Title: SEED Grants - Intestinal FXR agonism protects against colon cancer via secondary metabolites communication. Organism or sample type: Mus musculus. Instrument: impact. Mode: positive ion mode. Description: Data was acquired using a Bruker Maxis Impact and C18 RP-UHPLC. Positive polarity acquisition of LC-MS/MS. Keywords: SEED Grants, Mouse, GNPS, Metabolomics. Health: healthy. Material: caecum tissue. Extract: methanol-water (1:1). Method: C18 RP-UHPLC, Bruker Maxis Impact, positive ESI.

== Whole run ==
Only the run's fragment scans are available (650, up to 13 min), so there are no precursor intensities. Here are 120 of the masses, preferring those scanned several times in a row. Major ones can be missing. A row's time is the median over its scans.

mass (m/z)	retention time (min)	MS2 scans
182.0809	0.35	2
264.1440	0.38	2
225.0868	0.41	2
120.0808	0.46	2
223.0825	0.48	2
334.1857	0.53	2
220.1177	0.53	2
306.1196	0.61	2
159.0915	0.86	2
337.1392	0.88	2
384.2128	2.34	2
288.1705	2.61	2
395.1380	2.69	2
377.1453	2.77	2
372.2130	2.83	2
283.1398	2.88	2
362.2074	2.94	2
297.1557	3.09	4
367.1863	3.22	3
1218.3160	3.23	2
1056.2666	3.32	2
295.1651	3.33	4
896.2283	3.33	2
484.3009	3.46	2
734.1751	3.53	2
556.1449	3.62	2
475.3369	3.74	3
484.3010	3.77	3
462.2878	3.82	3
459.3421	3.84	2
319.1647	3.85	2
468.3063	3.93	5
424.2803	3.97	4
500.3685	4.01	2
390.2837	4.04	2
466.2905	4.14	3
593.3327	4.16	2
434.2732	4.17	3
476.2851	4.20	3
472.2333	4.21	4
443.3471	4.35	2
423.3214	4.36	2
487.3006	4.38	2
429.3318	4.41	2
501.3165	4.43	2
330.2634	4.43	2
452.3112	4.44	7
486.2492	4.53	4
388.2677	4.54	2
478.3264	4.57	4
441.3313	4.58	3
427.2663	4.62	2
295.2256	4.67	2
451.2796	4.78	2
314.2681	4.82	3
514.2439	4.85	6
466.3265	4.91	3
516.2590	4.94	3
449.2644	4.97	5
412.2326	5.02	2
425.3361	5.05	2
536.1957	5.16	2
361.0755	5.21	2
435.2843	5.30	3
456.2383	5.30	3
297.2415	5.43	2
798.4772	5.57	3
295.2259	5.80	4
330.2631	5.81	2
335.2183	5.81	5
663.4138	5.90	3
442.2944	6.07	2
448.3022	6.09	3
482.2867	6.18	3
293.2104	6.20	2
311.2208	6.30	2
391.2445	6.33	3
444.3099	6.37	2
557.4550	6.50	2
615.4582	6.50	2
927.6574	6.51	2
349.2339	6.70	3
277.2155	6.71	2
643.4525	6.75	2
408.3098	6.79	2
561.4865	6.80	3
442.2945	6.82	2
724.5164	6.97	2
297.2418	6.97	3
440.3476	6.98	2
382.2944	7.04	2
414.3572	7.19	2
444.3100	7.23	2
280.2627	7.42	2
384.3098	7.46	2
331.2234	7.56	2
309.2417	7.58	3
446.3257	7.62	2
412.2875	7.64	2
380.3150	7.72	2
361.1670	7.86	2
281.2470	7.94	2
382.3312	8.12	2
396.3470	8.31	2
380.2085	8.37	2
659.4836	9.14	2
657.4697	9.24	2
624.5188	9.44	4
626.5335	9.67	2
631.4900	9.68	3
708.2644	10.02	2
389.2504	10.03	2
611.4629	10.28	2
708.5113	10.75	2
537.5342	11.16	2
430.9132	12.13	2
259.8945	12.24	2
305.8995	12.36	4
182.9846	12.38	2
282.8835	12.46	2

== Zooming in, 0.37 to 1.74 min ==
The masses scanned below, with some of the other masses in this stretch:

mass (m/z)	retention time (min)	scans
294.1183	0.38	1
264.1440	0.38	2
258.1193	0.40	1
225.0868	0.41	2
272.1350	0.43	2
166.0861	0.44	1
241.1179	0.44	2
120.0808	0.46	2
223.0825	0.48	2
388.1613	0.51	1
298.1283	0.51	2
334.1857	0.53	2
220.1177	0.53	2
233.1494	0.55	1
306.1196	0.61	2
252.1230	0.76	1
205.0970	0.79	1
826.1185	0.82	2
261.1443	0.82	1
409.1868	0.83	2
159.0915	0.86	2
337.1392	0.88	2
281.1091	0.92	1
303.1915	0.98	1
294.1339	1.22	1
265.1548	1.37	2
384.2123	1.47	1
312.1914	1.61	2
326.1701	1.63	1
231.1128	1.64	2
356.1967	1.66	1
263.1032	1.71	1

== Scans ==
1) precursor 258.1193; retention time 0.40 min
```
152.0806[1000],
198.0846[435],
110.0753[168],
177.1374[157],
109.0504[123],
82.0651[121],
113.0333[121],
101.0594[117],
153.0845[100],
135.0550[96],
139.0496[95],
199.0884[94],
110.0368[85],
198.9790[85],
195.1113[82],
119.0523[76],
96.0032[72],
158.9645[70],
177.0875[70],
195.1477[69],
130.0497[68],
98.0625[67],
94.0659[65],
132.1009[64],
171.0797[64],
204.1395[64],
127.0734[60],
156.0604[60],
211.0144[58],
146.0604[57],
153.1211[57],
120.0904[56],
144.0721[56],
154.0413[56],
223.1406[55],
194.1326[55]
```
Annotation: Fragments with one fitting formula: 139.0496 C6H7N2O2+, 109.0504 C4H5N4+, 101.0594 C5H9O2+. No confident formula. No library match.

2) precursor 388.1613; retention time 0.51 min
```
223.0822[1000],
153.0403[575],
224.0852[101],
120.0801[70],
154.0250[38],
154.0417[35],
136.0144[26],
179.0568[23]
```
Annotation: Fragments with one fitting formula: 120.0801 C8H10N+. No confident formula. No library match.

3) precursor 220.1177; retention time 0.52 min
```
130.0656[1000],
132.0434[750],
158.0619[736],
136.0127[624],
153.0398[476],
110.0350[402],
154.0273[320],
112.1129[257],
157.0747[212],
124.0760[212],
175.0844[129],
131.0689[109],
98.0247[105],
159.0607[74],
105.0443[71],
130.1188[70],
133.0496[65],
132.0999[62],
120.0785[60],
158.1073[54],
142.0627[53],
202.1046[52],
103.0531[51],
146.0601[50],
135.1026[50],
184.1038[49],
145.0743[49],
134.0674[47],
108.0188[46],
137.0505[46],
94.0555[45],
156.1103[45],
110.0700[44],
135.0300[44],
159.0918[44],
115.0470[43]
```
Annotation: Tentative composition C9H18NO5+.

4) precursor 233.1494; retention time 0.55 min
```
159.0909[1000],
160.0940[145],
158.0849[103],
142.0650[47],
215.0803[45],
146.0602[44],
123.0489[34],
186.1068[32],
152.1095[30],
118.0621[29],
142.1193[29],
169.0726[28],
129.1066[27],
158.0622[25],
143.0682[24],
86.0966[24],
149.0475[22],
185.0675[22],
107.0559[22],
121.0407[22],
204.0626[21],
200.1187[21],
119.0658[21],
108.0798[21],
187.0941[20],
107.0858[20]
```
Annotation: Tentative composition C10H21N2O4+.

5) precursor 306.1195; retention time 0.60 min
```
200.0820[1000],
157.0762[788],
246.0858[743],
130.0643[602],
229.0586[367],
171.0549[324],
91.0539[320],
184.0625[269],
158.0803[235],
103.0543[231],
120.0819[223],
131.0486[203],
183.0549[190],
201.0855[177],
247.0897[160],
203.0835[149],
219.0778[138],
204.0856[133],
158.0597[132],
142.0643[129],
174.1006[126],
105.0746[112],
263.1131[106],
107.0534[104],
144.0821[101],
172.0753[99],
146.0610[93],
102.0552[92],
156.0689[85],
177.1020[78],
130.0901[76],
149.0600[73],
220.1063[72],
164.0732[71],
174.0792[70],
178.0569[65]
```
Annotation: Precursor loses HNCO to 263.1131. Fragments with one fitting formula: 103.0543 C8H7+, 102.0552 C4H8NO2+, 91.0539 C7H7+. Possible markers: 91.0539 (benzyl or tropylium). No confident formula. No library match.

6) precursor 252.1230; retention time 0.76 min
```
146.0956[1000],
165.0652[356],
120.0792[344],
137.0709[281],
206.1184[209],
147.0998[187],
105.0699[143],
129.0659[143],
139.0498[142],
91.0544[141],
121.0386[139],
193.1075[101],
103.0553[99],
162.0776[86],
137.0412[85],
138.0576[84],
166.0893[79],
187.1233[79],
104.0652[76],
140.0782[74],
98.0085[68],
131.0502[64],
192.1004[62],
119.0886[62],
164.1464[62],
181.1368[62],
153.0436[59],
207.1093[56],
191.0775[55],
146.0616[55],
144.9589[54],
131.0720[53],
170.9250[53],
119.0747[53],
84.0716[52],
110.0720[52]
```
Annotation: C13H18NO4+; most likely C13H17NO4 as [M+H]+. No structure assigned.

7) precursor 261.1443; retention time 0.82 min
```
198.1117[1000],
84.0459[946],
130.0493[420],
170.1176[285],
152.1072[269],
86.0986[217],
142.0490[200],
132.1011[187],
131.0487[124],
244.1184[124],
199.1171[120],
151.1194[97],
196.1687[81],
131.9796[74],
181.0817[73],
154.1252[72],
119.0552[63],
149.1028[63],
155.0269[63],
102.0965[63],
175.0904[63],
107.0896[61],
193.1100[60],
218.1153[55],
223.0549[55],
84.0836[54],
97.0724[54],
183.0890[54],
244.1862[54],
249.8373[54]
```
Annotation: Likely gamma-Glutamylleucine, CC(C)CC(NC(=O)CCC(N)C(=O)O)C(=O)O or a close isomer (C11H20N2O5, [M+H]+). Confidence 0.86.
Peak formulas, by exact mass:
  m/z 130.0493 C5H8NO3+
  m/z 131.0487 C9H7O+
  m/z 132.1011 C6H14NO2+
  m/z 142.0490 C6H8NO3+
  m/z 152.1072 C9H14NO+
  m/z 170.1176 C9H16NO2+
  m/z 181.0817 C5H13N2O5+
  m/z 198.1117 C10H16NO3+
  m/z 244.1184 C11H18NO5+
Candidates for C11H20N2O5 [M+H]+, with the chance of each:
  gamma-Glutamylleucine, CC(C)CC(NC(=O)CCC(N)C(=O)O)C(=O)O: 45%
  gamma-Glu-Ile, CCC(C)C(NC(=O)CCC(N)C(=O)O)C(=O)O: 5%
  CC(C)CC(NC(CCC(N)=O)C(=O)O)C(=O)O: 4%
  Glu-Leu, CC(C)CC(NC(=O)C(N)CCC(=O)O)C(=O)O: 3%
  other: 43%

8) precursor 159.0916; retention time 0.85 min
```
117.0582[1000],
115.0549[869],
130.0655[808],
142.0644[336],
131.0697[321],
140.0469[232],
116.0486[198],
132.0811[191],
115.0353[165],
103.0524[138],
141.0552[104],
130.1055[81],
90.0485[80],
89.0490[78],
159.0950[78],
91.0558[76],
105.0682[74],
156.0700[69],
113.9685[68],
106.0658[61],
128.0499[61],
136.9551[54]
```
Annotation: C10H11N2+; most likely C10H10N2 as [M+H]+. No structure assigned. This scan alone may not settle the call. Confidence 0.88.
Peak formulas, by exact mass:
  m/z 106.0658 C7H8N+
  m/z 115.0549 C9H7+
  m/z 116.0486 C8H6N+
  m/z 128.0499 C9H6N+
  m/z 130.0655 C9H8N+
  m/z 132.0811 C9H10N+
  m/z 142.0644 C10H8N+
Candidates for C10H10N2 [M+H]+, with the chance of each:
  1,2,3,4-tetrahydropyrrolo[2,3-b]indole, c1ccc2c3c([nH]c2c1)NCC3: 35%
  3-(aziridin-2-yl)-1H-indole, c1ccc2c(C3CN3)c[nH]c2c1: 13%
  2-(1H-indol-3-yl)ethanimine, N=CCc1c[nH]c2ccccc12: 7%
  other: 45%

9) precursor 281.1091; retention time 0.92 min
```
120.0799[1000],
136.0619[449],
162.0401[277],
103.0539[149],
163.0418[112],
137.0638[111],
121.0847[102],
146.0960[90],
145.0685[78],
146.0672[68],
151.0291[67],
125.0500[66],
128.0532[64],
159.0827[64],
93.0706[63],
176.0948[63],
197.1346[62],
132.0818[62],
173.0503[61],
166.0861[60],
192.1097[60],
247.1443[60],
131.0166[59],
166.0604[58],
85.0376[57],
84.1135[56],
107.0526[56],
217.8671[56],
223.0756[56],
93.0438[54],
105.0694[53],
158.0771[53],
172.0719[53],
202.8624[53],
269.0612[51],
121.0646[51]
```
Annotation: Fragments with one fitting formula: 136.0619 C5H6N5+, 121.0646 C8H9O+, 103.0539 C8H7+. Possible markers: 136.0619 (protonated adenine). No confident formula. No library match.

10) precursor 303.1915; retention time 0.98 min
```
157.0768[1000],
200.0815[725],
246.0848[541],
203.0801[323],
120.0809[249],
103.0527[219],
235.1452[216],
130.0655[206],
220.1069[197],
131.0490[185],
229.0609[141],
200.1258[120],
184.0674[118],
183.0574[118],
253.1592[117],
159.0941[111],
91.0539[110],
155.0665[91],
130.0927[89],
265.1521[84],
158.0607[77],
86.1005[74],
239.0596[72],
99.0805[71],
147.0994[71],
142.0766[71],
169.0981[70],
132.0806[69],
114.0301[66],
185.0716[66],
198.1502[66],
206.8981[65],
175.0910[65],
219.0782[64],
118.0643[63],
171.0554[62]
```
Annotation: Fragments with one fitting formula: 99.0805 C6H11O+, 91.0539 C7H7+. No confident formula. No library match.

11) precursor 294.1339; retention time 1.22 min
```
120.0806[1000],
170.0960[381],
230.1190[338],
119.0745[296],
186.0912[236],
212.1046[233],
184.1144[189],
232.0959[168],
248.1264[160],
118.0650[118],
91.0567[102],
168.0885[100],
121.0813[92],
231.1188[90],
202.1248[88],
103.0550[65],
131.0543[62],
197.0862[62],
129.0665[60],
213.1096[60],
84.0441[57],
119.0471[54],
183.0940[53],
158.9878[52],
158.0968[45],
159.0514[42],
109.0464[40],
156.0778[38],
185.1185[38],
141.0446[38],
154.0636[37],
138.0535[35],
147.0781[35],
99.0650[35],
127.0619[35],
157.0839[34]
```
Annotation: Tentative composition C15H20NO5+. This scan alone may not settle the call. Confidence 0.86.
Peak formulas, by exact mass:
  m/z 84.0441 C4H6NO+
  m/z 103.0550 C8H7+
  m/z 118.0650 C8H8N+
  m/z 120.0806 C8H10N+
  m/z 158.0968 C11H12N+
  m/z 170.0960 C12H12N+
  m/z 186.0912 C12H12NO+
  m/z 212.1046 C11H16O4+•
  m/z 232.0959 C13H14NO3+

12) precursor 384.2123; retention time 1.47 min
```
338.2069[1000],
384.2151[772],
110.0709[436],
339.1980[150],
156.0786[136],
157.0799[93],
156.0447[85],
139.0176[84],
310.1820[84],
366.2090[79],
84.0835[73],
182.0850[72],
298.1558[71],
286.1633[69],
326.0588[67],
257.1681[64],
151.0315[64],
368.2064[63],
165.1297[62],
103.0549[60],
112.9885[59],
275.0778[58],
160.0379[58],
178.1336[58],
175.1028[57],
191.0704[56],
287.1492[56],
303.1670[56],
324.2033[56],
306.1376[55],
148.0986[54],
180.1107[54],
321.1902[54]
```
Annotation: Precursor loses CH2O2 to 338.2069. Fragments with one fitting formula: 110.0709 C5H8N3+. Possible markers: 110.0709 (histidine immonium). Candidate ion formulas, none certain: C18H30N3O6+ 0.23. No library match.

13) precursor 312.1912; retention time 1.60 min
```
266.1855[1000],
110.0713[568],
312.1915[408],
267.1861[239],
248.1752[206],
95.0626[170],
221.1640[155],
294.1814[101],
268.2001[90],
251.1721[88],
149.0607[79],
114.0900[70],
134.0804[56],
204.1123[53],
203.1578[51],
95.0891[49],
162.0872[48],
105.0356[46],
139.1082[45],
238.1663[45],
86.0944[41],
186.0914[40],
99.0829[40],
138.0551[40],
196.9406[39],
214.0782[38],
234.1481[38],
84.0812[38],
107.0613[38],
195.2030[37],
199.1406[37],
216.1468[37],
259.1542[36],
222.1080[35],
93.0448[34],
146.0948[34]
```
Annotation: C15H26N3O4+; most likely C15H25N3O4 as [M+H]+. No structure assigned. Confidence 0.89. Likely class: Carboxylic acids and derivatives.
Peak formulas, by exact mass:
  m/z 110.0713 C5H8N3+
  m/z 134.0804 C5H12NO3+
  m/z 162.0872 C5H12N3O3+
  m/z 186.0914 C12H12NO+
  m/z 221.1640 C13H21N2O+
  m/z 248.1752 C14H22N3O+
  m/z 266.1855 C14H24N3O2+
  m/z 294.1814 C15H24N3O3+
  m/z 312.1915 precursor
Candidates for C15H25N3O4 [M+H]+, with the chance of each:
  O=C(CCCCCCCCO)NC(Cc1cnc[nH]1)C(=O)O (in silico): 9%
  CCCCCC1OC(O)CC1n1cnc(CC(N)C(=O)O)c1: 9%
  CC(O)CCCCCCC(=O)NC(Cc1cnc[nH]1)C(=O)O (in silico): 3%
  other: 79%

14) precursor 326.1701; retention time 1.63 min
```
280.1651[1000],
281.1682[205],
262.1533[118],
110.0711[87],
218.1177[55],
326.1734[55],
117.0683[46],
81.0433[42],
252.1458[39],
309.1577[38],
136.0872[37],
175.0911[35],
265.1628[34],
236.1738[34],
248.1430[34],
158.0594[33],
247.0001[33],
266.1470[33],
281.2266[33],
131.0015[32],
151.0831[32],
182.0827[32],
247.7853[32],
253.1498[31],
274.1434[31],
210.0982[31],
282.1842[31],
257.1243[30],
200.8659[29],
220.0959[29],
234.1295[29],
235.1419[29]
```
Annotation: C15H24N3O5+; most likely C15H23N3O5 as [M+H]+. No structure assigned. Confidence 0.77. Likely class: Carboxylic acids and derivatives.
Peak formulas, by exact mass:
  m/z 110.0711 C5H8N3+
  m/z 218.1177 C13H16NO2+
  m/z 280.1651 C14H22N3O3+
  m/z 326.1734 precursor
Candidates for C15H23N3O5 [M+H]+, with the chance of each:
  O=C(O)CCCCCCCC(=O)NC(Cc1cnc[nH]1)C(=O)O (in silico): 20%
  other: 80%

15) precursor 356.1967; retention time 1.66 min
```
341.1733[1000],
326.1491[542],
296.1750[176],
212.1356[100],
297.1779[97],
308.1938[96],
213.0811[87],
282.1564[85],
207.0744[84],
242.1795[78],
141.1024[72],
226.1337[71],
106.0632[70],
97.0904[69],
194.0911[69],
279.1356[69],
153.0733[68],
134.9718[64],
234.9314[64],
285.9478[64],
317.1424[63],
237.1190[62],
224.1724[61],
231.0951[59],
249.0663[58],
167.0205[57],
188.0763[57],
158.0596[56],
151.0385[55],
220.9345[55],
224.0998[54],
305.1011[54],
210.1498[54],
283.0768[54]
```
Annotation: Tentative composition C20H26N3O3+. Confidence 0.53.
Peak formulas, by exact mass:
  m/z 141.1024 C7H13N2O+
  m/z 151.0385 C8H7O3+
  m/z 158.0596 C10H8NO+
  m/z 226.1337 C14H16N3+
  m/z 296.1750 C18H22N3O+
  m/z 326.1491 C18H20N3O3+
  m/z 341.1733 C19H23N3O3+•

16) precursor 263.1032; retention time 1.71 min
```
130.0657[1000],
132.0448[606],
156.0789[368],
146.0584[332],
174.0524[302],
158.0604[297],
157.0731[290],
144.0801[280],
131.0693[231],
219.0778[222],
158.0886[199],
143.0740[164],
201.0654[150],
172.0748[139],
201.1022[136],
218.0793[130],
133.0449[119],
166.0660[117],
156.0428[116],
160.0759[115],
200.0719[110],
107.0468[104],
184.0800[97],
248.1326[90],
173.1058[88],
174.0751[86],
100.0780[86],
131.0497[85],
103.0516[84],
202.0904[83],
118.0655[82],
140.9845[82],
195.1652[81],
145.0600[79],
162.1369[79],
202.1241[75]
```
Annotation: Fragments with one fitting formula: 144.0801 C10H10N+, 118.0655 C8H8N+. No confident formula. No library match.

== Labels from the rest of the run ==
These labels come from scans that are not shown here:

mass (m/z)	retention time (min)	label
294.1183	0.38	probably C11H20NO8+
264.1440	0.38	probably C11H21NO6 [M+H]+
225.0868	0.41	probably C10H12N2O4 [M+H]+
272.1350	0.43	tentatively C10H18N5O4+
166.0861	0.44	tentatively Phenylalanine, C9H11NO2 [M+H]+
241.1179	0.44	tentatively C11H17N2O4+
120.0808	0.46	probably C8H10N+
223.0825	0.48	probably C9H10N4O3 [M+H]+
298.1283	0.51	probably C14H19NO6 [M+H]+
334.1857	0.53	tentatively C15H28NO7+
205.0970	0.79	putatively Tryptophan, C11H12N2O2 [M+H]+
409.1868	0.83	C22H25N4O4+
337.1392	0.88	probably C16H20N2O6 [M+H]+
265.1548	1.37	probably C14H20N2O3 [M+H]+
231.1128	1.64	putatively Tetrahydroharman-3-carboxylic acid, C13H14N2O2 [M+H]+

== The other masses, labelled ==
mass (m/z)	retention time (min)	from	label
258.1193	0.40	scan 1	unlabelled
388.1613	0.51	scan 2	unlabelled
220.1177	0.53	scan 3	tentatively C9H18NO5+
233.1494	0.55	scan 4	tentatively C10H21N2O4+
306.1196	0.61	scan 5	unlabelled
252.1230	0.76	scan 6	probably C13H17NO4 [M+H]+
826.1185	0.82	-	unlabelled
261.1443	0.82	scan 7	likely gamma-Glutamylleucine or an isomer, C11H20N2O5 [M+H]+
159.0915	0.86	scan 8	probably C10H10N2 [M+H]+
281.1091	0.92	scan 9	unlabelled
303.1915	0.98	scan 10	unlabelled
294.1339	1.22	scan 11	tentatively C15H20NO5+
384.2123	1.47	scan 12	unlabelled
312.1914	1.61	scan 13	probably C15H25N3O4 [M+H]+
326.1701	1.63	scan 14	probably C15H23N3O5 [M+H]+
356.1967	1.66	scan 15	tentatively C20H26N3O3+
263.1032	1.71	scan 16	unlabelled